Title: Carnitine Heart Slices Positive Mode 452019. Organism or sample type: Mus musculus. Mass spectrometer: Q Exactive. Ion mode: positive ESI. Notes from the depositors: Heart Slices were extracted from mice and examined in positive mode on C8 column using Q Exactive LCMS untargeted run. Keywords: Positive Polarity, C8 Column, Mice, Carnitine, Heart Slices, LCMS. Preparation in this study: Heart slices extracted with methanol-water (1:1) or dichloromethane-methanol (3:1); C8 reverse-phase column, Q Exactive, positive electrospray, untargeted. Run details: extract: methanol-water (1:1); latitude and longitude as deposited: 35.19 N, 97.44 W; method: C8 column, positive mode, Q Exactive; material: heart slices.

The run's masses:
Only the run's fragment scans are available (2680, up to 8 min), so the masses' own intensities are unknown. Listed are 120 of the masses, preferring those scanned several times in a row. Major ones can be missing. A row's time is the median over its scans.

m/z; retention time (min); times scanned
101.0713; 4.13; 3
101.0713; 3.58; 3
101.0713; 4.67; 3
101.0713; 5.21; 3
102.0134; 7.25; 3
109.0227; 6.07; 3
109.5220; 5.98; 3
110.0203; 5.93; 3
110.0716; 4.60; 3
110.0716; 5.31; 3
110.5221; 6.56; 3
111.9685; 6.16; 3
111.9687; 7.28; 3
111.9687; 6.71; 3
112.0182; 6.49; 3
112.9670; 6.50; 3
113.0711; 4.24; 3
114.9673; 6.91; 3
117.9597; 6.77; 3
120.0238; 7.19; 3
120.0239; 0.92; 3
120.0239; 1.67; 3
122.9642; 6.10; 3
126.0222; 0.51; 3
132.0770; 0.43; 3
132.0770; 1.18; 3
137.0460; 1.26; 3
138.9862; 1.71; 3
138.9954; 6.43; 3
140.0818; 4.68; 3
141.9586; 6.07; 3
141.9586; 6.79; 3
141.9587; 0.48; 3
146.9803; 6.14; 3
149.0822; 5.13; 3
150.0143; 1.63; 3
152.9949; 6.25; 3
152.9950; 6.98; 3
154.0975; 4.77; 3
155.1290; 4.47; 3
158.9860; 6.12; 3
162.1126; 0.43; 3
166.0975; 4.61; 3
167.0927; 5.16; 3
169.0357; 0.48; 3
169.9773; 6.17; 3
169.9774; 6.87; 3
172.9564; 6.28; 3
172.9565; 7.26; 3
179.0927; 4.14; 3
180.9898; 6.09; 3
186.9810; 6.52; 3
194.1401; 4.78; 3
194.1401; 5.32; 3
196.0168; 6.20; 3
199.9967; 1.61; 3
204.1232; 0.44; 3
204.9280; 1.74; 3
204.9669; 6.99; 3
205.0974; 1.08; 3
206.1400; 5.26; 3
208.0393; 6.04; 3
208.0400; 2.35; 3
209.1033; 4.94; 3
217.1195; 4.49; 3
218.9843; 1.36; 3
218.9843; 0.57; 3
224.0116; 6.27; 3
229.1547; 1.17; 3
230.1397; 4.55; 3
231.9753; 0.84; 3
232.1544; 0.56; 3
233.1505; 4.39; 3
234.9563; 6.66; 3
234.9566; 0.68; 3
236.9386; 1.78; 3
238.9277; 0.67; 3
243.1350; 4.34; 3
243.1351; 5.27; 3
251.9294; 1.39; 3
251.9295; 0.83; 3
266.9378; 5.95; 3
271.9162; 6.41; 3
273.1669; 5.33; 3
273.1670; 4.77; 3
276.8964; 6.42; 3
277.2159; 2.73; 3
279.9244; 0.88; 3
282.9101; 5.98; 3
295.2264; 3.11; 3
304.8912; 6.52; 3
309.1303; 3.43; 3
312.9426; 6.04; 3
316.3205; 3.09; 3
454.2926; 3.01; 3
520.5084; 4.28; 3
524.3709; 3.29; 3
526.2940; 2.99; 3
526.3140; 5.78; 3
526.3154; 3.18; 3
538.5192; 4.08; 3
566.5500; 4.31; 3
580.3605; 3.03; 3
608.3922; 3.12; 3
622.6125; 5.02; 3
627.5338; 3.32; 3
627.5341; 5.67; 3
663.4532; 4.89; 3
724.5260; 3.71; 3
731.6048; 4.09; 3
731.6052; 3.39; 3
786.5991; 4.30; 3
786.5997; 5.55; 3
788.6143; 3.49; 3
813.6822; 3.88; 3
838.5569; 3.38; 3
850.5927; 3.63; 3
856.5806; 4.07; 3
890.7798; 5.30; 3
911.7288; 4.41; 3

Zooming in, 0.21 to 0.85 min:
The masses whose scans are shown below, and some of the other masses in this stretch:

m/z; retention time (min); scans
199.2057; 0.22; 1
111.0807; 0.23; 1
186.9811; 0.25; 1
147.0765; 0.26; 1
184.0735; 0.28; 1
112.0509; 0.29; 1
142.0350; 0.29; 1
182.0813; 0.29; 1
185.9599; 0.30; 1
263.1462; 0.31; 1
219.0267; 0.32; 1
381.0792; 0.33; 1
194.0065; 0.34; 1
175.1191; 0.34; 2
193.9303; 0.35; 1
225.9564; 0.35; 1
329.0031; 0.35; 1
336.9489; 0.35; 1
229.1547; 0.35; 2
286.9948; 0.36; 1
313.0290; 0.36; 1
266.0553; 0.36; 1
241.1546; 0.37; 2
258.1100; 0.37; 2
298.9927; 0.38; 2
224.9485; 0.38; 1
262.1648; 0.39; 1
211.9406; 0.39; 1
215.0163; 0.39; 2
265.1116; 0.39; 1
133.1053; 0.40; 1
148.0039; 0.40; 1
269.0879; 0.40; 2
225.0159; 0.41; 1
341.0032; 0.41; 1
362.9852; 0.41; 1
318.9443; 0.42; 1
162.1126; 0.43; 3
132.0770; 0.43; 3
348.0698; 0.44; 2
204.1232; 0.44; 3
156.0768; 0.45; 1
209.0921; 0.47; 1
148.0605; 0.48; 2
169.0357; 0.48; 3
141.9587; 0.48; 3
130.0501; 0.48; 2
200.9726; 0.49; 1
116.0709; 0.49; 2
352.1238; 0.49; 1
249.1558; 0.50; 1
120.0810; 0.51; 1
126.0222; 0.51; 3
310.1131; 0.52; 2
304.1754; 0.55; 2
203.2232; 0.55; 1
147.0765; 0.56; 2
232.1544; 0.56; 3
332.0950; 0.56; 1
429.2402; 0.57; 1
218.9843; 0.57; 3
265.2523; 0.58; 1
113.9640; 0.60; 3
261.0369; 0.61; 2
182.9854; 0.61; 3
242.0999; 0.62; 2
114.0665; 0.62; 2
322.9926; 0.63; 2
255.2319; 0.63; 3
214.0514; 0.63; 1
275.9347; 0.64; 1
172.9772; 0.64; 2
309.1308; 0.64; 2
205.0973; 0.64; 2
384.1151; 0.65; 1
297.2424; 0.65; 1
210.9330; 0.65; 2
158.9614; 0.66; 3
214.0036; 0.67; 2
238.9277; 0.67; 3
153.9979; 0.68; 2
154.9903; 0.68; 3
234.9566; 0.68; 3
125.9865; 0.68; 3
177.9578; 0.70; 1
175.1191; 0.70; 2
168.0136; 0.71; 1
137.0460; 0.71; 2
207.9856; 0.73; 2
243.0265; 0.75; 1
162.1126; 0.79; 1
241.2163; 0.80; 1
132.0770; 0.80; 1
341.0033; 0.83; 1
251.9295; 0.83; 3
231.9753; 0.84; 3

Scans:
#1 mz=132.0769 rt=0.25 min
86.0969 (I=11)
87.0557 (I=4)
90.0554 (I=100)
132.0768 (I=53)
[M+H]+ of C4H9N3O2, probably Creatine, CN(CC(=O)O)C(=N)N. Estimated probability 0.89. Likely class: Carboxylic acids and derivatives.
Peak assignments: 87.0557 = C3H7N2O+ (CH3NO lost); 90.0554 = C3H8NO2+ (CH2N2 lost); 132.0768 = C4H10N3O2+ (precursor)
Possible structures for C4H9N3O2 [M+H]+ (probability): Creatine, CN(CC(=O)O)C(=N)N: 0.89; other: 0.11

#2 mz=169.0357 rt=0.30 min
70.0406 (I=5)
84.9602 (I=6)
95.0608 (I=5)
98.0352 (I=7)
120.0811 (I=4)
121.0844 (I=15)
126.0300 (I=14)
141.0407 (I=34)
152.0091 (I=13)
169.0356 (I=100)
[M+H]+ of C5H4N4O3, probably Uric acid, O=c1[nH]c(=O)c2[nH]c(O)nc2[nH]1. Estimated probability 0.74.
Peak assignments: 98.0352 = C3H4N3O+ (C2HNO2 lost); 126.0300 = C4H4N3O2+ (HNCO lost); 141.0407 = C4H5N4O2+ (CO lost); 169.0356 = C5H5N4O3+ (precursor)
Possible structures for C5H4N4O3 [M+H]+ (probability): Uric acid, O=c1[nH]c(=O)c2[nH]c(O)nc2[nH]1: 0.74; 2,4-dihydro-1H-pyrazolo[4,3-d]pyrimidine-3,5,7-trione, O=c1[nH]c(=O)c2[nH][nH]c(=O)c2[nH]1: 0.06; other: 0.20

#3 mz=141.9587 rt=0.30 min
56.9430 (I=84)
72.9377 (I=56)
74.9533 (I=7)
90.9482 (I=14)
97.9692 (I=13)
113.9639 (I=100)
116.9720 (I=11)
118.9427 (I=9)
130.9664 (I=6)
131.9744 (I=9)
Likely inorganic or metal-containing ion. Estimated probability 0.80.

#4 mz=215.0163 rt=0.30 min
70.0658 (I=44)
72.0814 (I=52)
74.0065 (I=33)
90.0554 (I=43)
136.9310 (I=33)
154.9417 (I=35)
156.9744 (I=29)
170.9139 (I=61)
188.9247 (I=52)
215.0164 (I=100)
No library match. No confident formula.

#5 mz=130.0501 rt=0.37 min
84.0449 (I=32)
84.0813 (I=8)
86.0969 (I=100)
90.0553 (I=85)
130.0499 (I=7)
Composition C5H8NO3+; not identified further. Estimated probability 0.99. Likely class: Carboxylic acids and derivatives.
Peak assignments: 84.0449 = C4H6NO+ (CH2O2 lost); 130.0499 = C5H8NO3+ (precursor)

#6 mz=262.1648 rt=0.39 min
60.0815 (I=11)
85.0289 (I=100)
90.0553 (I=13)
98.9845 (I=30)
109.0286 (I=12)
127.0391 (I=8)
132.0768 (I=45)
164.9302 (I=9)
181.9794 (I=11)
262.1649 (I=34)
acylcarnitine; CAR 5:0;O; C12H23NO5; [M+H]+.
Peak assignments: 60.0815 = C3H10N+; 85.0289 = C4H5O2+ (C8H19NO3 lost); 90.0553 = C3H8NO2+ (C9H16O3 lost); 109.0286 = C6H5O2+; 127.0391 = C6H7O3+; 262.1649 = C12H24NO5+ (precursor)

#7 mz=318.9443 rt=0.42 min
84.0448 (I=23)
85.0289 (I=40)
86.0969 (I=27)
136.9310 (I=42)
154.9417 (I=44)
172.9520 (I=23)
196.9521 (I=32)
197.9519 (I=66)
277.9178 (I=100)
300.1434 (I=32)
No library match. No confident formula. Small ions: 86.0969 C5H12N+, 85.0289 C4H5O2+, 84.0448 C4H6NO+.

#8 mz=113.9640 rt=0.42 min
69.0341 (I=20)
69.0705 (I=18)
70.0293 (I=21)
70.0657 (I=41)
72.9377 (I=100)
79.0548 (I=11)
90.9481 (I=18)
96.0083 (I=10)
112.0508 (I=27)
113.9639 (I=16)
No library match. No confident formula.

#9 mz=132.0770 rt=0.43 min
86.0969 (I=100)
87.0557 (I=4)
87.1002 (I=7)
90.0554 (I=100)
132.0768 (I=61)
[M+H]+ of C4H9N3O2, probably Creatine, CN(CC(=O)O)C(=N)N. Estimated probability 0.87. Likely class: Carboxylic acids and derivatives.
Peak assignments: 87.0557 = C3H7N2O+ (CH3NO lost); 90.0554 = C3H8NO2+ (CH2N2 lost); 132.0768 = C4H10N3O2+ (precursor)
Possible structures for C4H9N3O2 [M+H]+ (probability): Creatine, CN(CC(=O)O)C(=N)N: 0.87; other: 0.13

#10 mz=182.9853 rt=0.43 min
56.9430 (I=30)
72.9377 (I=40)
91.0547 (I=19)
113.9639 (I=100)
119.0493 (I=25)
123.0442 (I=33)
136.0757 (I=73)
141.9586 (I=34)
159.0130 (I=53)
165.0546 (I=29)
Likely inorganic or metal-containing ion. Estimated probability 0.80.

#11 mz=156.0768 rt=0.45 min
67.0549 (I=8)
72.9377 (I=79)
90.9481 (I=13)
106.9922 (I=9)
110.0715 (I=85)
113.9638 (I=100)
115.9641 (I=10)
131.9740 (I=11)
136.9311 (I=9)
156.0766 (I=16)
Composition C6H10N3O2+; not identified further. Much of the strong signal is not assigned to this ion.

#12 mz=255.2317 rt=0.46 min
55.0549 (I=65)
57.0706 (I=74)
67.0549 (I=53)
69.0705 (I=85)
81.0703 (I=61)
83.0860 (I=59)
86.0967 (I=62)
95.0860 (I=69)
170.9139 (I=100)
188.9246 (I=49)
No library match. No confident formula. Small ions: 95.0860 C7H11+, 83.0860 C6H11+, 81.0703 C6H9+, 69.0705 C5H9+, 67.0549 C5H7+, 57.0706 C4H9+, 55.0549 C4H7+.

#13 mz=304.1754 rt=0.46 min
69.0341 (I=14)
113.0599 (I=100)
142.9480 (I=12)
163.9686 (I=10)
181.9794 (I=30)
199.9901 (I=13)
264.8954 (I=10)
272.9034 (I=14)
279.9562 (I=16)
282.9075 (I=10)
Tentatively C=C(C)C(=O)OCCOCCOCCOC(=O)C(=C)C (C14H22O6, [M+NH4]+). Estimated probability 0.67. Likely class: Carboxylic acids and derivatives.
Peak assignments: 69.0341 = C4H5O+; 113.0599 = C6H9O2+ (C8H17NO4 lost)
Possible structures for C14H22O6 [M+NH4]+ (probability): C=C(C)C(=O)OCCOCCOCCOC(=O)C(=C)C: 0.67; other: 0.33

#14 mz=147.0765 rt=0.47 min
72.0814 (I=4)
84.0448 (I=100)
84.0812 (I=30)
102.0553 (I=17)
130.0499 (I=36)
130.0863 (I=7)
Neutral formula C5H10N2O3 ([M+H]+); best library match Glutamine, SMILES NC(=O)CCC(N)C(=O)O. Belongs to Organic acids and derivatives > Carboxylic acids and derivatives.
Peak assignments: 84.0448 = C4H6NO+ (CH5NO2 lost); 102.0553 = C4H8NO2+ (CH3NO lost); 130.0499 = C5H8NO3+ (NH3 lost)

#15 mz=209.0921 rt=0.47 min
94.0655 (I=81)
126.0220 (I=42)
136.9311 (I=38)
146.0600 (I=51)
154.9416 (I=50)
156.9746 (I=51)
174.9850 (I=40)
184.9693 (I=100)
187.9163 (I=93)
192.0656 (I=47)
Composition C10H13N2O3+; not identified further. Much of the strong signal is not assigned to this ion.

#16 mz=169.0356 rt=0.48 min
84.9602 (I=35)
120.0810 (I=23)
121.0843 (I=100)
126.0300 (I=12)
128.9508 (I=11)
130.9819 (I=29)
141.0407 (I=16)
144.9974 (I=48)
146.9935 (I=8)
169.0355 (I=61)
Ion formula probably C5H5N4O3+. Much of the strong signal is not assigned to this ion.

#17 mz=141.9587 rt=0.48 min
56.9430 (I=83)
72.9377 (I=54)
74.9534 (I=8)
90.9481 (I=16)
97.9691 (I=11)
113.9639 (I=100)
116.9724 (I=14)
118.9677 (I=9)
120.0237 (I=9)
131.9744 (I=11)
Likely inorganic or metal-containing ion. Estimated probability 0.80.

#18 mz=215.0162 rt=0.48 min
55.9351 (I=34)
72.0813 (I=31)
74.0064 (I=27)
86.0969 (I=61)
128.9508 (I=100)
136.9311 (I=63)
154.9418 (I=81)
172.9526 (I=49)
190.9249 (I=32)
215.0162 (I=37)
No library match. No confident formula.

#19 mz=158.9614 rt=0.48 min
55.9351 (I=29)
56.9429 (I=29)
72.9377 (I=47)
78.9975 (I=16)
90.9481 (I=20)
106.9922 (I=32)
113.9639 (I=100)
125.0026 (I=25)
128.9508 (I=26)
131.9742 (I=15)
Likely salt cluster ion. Estimated probability 0.80.

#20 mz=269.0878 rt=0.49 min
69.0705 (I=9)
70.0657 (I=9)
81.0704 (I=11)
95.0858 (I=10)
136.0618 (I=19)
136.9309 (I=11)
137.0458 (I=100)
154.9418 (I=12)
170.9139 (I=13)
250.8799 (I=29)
Ion formula probably C10H13N4O5+. Estimated probability 0.84.
Peak assignments: 69.0705 = C5H9+; 70.0657 = C4H8N+ (C6H5N3O5 lost); 81.0704 = C6H9+ (C4H4N4O5 lost); 95.0858 = C7H11+ (C3H2N4O5 lost); 136.0618 = C4H10NO4+ (C6H3N3O lost); 137.0458 = C5H5N4O+ (C5H8O4 lost)
Possible structures for C10H12N4O5 [M+H]+ (probability): Inosine, O=c1nc[nH]c2c1ncn2C1OC(CO)C(O)C1O: 0.28; Allopurinol riboside, OCC1OC(n2ncc3c(O)ncnc32)C(O)C1O: 0.18; other: 0.54

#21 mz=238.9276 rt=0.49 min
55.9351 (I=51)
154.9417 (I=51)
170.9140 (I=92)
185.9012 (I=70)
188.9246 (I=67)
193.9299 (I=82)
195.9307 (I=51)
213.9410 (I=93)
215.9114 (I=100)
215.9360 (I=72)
Likely inorganic or metal-containing ion. Estimated probability 0.80.

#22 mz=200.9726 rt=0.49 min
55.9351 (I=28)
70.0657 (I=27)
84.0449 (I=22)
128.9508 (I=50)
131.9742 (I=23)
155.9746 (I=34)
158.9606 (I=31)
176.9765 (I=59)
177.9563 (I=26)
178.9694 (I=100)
Likely inorganic or metal-containing ion. Estimated probability 0.80.

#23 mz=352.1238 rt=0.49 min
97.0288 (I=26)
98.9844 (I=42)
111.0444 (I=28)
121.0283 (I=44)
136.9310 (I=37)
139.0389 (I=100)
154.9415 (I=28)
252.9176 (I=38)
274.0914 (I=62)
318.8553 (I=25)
Ion C13H22NO10+, likely [M+H]+ of C13H21NO10; structure open. Estimated probability 0.82.
Peak assignments: 97.0288 = C5H5O2+; 111.0444 = C6H7O2+; 121.0283 = C7H5O2+; 139.0389 = C7H7O3+
Possible structures for C13H21NO10 [M+H]+ (probability): N-Acetyl-9-O-acetylneuraminic acid, CC(=O)NC1C(O)CC(O)(C(=O)O)OC1C(O)C(O)COC(C)=O: 0.23; 7-O-Acetyl-N-acetylneuraminic acid, CC(=O)NC1C(O)CC(O)(C(=O)O)OC1C(OC(C)=O)C(O)CO: 0.06; CC(=O)NC1C(OC(C)=O)CC(O)(C(=O)O)OC1C(O)C(O)CO: 0.05; other: 0.66

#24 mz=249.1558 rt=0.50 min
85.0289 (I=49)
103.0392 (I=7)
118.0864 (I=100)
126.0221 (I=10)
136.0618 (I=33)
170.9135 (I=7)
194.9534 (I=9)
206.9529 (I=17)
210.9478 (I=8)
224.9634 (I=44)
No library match. No confident formula. Small ions: 118.0864 C5H12NO2+.

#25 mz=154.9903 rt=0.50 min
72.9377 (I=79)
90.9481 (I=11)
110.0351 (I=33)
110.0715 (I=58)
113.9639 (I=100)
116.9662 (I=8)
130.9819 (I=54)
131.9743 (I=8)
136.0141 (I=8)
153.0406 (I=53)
Probably not a sample metabolite as such: iron adduct ion, FeC4H7N2O+. This scan alone may not settle the call. Estimated probability 0.92.

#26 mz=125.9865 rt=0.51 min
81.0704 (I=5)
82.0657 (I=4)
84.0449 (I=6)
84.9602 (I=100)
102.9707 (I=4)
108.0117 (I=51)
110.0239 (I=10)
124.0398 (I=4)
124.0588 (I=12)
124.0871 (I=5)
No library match. No confident formula.

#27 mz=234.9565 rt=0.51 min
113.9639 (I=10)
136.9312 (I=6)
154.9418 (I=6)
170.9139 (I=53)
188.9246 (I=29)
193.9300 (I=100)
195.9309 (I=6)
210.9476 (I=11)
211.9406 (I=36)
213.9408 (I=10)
Likely inorganic or metal-containing ion. Estimated probability 0.80.

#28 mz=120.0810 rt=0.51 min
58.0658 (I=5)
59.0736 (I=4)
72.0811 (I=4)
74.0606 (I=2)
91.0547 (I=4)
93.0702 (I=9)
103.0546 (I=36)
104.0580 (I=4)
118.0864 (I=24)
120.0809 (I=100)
Composition C8H10N+; not identified further. Estimated probability 0.96.
Peak assignments: 91.0547 = C7H7+ (CH3N lost); 93.0702 = C7H9+ (HCN lost); 103.0546 = C8H7+ (NH3 lost); 120.0809 = C8H10N+ (precursor)

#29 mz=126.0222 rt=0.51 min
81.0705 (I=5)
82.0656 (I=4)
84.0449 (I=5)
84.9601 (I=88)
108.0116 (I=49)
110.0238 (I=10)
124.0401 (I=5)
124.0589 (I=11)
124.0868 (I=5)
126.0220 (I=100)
Composition C2H8NO3S+; not identified further.

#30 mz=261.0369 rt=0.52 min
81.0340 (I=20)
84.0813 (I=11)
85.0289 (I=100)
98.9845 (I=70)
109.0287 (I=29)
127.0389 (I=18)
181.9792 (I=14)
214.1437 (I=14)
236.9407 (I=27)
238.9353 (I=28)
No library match. No confident formula. Neutral losses: C6H10O5 to 98.9845. Small ions: 109.0287 C6H5O2+, 85.0289 C4H5O2+, 81.0340 C5H5O+.

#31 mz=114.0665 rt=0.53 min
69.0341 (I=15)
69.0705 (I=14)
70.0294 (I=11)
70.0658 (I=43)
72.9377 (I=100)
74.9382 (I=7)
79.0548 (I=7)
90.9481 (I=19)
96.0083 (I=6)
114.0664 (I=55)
Ion formula probably C4H8N3O+. This scan alone may not settle the call.

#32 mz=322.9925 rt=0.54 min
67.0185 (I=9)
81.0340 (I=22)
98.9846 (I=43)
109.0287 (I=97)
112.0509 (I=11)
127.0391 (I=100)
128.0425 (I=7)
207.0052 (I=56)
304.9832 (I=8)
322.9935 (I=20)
Composition C6H13O11P2+; not identified further. Estimated probability 1.00. Likely class: Organooxygen compounds.
Peak assignments: 67.0185 = C4H3O+; 81.0340 = C5H5O+; 98.9846 = H4O4P+; 109.0287 = C6H5O2+; 127.0391 = C6H7O3+; 304.9832 = C6H11O10P2+ (H2O lost); 322.9935 = C6H13O11P2+ (precursor)

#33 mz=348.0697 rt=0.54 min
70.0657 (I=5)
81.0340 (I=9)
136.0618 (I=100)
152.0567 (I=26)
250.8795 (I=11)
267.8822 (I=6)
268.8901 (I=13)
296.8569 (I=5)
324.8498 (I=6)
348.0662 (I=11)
[M+H]+ of C10H14N5O7P; probably 3'-AMP, Nc1ncnc2c1ncn2C1OC(CO)C(OP(=O)(O)O)C1O or a near isomer. Estimated probability 0.84. Likely class: Purine nucleotides.
Peak assignments: 70.0657 = C4H8N+; 81.0340 = C5H5O+

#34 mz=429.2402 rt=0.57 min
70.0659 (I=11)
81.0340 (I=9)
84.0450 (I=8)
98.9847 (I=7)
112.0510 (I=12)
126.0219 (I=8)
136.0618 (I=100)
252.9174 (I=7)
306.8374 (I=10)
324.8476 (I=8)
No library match. No confident formula. Small ions: 112.0510 C4H6N3O+, 84.0450 C4H6NO+, 81.0340 C5H5O+, 70.0659 C4H8N+.

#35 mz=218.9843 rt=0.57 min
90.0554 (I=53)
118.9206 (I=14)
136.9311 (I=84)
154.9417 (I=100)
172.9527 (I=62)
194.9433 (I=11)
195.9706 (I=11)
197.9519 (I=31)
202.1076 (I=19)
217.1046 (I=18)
Likely inorganic or metal-containing ion. Estimated probability 0.80.

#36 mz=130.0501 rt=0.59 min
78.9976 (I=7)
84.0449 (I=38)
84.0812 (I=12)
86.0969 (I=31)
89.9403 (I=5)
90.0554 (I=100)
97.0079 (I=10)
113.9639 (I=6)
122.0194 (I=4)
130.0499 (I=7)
Elutes with scan 14, and together they fit one molecule, C5H10N2O3, as [M+H]+ there and [M+H-NH3]+ here. That would make the ion C5H8NO3+.
Peak assignments: 84.0449 = C4H6NO+ (CH2O2 lost); 130.0499 = C5H8NO3+ (precursor)
Possible structures for C5H7NO3 [M+H]+ (probability): Pyroglutamic acid, O=C1CCC(C(=O)O)N1: 0.13; other: 0.87

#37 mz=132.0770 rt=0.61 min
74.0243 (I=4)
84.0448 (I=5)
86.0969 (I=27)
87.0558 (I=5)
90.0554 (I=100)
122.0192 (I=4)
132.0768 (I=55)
[M+H]+ of C4H9N3O2, probably Creatine, CN(CC(=O)O)C(=N)N. Estimated probability 0.87. Likely class: Carboxylic acids and derivatives.
Peak assignments: 74.0243 = C2H4NO2+ (C2H6N2 lost); 87.0558 = C3H7N2O+ (CH3NO lost); 90.0554 = C3H8NO2+ (CH2N2 lost); 132.0768 = C4H10N3O2+ (precursor)
Possible structures for C4H9N3O2 [M+H]+ (probability): Creatine, CN(CC(=O)O)C(=N)N: 0.87; other: 0.13

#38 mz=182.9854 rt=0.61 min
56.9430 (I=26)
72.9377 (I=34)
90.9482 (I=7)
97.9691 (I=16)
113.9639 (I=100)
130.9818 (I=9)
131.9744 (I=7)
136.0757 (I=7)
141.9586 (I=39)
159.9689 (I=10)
Likely inorganic or metal-containing ion. Estimated probability 0.80.

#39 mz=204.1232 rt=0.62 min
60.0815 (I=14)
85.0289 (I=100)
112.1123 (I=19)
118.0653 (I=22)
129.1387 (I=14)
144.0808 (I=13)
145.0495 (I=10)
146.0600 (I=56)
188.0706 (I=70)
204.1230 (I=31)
Composition C9H18NO4+; not identified further. Estimated probability 0.99.
Peak assignments: 60.0815 = C3H10N+ (C6H8O4 lost); 85.0289 = C4H5O2+ (C5H13NO2 lost); 112.1123 = C7H14N+ (C2H4O4 lost); 118.0653 = C8H8N+; 145.0495 = C6H9O4+ (C3H9N lost); 204.1230 = C9H18NO4+ (precursor)

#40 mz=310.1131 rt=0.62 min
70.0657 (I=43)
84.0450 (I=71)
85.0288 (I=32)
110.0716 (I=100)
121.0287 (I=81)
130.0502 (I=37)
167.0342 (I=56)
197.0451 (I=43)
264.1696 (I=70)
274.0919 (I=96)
Composition C11H20NO9+; not identified further. Estimated probability 0.93.
Peak assignments: 70.0657 = C4H8N+; 84.0450 = C4H6NO+; 85.0288 = C4H5O2+; 121.0287 = C7H5O2+; 130.0502 = C5H8NO3+ (C6H12O6 lost); 167.0342 = C8H7O4+; 197.0451 = C9H9O5+; 274.0919 = C11H16NO7+ (2 H2O lost)

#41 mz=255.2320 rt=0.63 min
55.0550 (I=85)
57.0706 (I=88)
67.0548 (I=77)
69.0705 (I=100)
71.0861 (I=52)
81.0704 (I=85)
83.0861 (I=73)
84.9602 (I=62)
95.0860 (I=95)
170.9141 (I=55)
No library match. No confident formula. Small ions: 95.0860 C7H11+, 83.0861 C6H11+, 81.0704 C6H9+, 71.0861 C5H11+, 69.0705 C5H9+, 67.0548 C5H7+, 57.0706 C4H9+, 55.0550 C4H7+.

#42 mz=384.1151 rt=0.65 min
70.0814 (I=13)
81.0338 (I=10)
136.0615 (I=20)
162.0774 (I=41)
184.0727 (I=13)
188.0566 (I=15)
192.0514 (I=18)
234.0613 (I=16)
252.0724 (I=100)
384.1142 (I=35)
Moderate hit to S-N6-succinyladenosine, O=C(O)CC(Nc1ncnc2c1ncn2C1OC(CO)C(O)C1O)C(=O)O; C14H17N5O8 as [M+H]+. The formula is firmer than the structure. Belongs to Nucleosides, nucleotides, and analogues > Purine nucleosides.
Peak assignments: 234.0613 = C8H12NO7+ (C6H6N4O lost); 384.1142 = C14H18N5O8+ (precursor)

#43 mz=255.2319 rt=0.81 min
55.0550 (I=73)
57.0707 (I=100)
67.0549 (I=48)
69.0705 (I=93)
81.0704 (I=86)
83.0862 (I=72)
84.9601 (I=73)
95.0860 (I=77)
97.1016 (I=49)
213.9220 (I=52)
Composition C16H31O2+; not identified further. Estimated probability 1.00.
Peak assignments: 55.0550 = C4H7+; 57.0707 = C4H9+ (C12H22O2 lost); 67.0549 = C5H7+ (C11H24O2 lost); 69.0705 = C5H9+ (C11H22O2 lost); 81.0704 = C6H9+ (C10H22O2 lost); 83.0862 = C6H11+ (C10H20O2 lost); 95.0860 = C7H11+ (C9H20O2 lost); 97.1016 = C7H13+ (C9H18O2 lost)

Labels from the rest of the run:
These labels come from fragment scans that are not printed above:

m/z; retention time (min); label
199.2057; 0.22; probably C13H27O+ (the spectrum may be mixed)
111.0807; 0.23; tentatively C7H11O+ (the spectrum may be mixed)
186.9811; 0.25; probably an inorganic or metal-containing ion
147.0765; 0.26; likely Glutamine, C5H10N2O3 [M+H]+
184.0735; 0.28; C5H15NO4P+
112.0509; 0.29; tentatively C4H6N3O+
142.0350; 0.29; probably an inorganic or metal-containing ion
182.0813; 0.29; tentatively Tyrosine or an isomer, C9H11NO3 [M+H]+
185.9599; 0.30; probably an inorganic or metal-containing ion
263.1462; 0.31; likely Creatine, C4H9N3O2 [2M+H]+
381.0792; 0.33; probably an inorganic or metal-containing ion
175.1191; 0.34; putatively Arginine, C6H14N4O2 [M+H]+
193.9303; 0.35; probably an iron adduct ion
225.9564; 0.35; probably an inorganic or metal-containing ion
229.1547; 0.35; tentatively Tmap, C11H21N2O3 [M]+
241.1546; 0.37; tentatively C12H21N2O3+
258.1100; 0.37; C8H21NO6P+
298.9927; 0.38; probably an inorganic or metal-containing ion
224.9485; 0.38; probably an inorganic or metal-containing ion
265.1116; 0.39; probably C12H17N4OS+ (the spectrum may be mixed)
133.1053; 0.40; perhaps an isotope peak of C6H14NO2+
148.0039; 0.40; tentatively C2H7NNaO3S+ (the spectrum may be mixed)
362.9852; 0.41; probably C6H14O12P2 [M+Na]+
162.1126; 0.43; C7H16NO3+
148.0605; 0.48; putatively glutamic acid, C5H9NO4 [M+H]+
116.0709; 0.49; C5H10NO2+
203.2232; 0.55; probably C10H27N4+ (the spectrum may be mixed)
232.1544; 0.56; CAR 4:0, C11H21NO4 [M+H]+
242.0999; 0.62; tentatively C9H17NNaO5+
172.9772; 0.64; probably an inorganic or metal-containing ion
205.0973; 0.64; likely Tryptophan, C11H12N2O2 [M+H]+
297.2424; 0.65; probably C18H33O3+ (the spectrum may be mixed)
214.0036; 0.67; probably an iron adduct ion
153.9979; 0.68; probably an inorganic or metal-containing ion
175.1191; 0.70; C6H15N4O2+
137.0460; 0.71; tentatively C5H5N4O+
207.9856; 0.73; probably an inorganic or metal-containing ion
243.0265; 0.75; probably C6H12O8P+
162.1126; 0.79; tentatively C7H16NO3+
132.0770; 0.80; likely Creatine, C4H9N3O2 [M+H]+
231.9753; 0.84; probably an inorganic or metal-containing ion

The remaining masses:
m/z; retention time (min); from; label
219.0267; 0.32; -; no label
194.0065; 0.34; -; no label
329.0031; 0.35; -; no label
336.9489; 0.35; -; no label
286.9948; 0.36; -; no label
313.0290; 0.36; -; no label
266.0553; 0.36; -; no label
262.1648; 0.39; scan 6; CAR 5:0;O, C12H23NO5 [M+H]+
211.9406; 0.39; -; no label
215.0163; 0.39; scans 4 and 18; no label
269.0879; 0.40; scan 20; tentatively C10H13N4O5+
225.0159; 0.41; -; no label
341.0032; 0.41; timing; probably [M+H]+ of the molecule that gives 362.9852 (C6H14O12P2)
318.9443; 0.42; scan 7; no label
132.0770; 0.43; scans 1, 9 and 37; likely Creatine, C4H9N3O2 [M+H]+
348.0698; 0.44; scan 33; likely 3'-AMP or an isomer, C10H14N5O7P [M+H]+
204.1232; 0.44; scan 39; C9H18NO4+
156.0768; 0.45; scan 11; probably C6H10N3O2+ (the spectrum may be mixed)
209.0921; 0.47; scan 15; probably C10H13N2O3+ (the spectrum may be mixed)
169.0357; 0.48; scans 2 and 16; likely Uric acid, C5H4N4O3 [M+H]+
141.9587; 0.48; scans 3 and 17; probably an inorganic or metal-containing ion
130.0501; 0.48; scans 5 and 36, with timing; probably [M+H-NH3]+ of the molecule that gives 147.0765 (putatively Glutamine)
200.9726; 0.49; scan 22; probably an inorganic or metal-containing ion
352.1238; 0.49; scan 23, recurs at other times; probably C13H21NO10 [M+H]+ (perhaps background, or a peak's tail)
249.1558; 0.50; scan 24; no label
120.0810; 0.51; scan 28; C8H10N+
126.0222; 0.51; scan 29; probably C2H8NO3S+
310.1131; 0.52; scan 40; C11H20NO9+
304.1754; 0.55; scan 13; tentatively C=C(C)C(=O)OCCOCCOCCOC(=O)C(=C)C, C14H22O6 [M+NH4]+, usually a lab contaminant
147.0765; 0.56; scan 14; putatively Glutamine, C5H10N2O3 [M+H]+
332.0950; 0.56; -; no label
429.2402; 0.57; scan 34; no label
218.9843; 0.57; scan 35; probably an inorganic or metal-containing ion
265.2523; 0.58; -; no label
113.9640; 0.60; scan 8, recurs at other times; no label (perhaps background, or a peak's tail)
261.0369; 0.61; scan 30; no label
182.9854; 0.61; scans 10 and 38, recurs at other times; probably an inorganic or metal-containing ion (perhaps background, or a peak's tail)
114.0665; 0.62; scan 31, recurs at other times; tentatively C4H8N3O+ (perhaps background, or a peak's tail)
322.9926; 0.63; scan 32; C6H13O11P2+
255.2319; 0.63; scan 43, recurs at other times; C16H31O2+ (perhaps background, or a peak's tail)
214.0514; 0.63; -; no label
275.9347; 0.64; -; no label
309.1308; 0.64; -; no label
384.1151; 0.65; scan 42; tentatively S-N6-succinyladenosine or an isomer, C14H17N5O8 [M+H]+
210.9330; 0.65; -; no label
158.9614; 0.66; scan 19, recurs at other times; probably a salt cluster ion (perhaps background, or a peak's tail)
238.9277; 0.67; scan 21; probably an inorganic or metal-containing ion
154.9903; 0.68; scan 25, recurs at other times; probably an iron adduct ion (perhaps background, or a peak's tail)
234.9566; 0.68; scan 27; probably an inorganic or metal-containing ion
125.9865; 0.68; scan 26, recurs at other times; no label (perhaps background, or a peak's tail)
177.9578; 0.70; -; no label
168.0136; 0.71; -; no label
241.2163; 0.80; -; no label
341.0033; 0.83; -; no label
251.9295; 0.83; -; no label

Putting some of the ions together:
- At 0.41 min, 2 masses probably come from one molecule, C6H14O12P2: 362.9852 [M+Na]+ and 341.0032 [M+H]+.
- At 0.56 min, 2 masses probably come from one molecule, putatively Glutamine (C5H10N2O3): 147.0765 [M+H]+ and 130.0501 [M+H-NH3]+.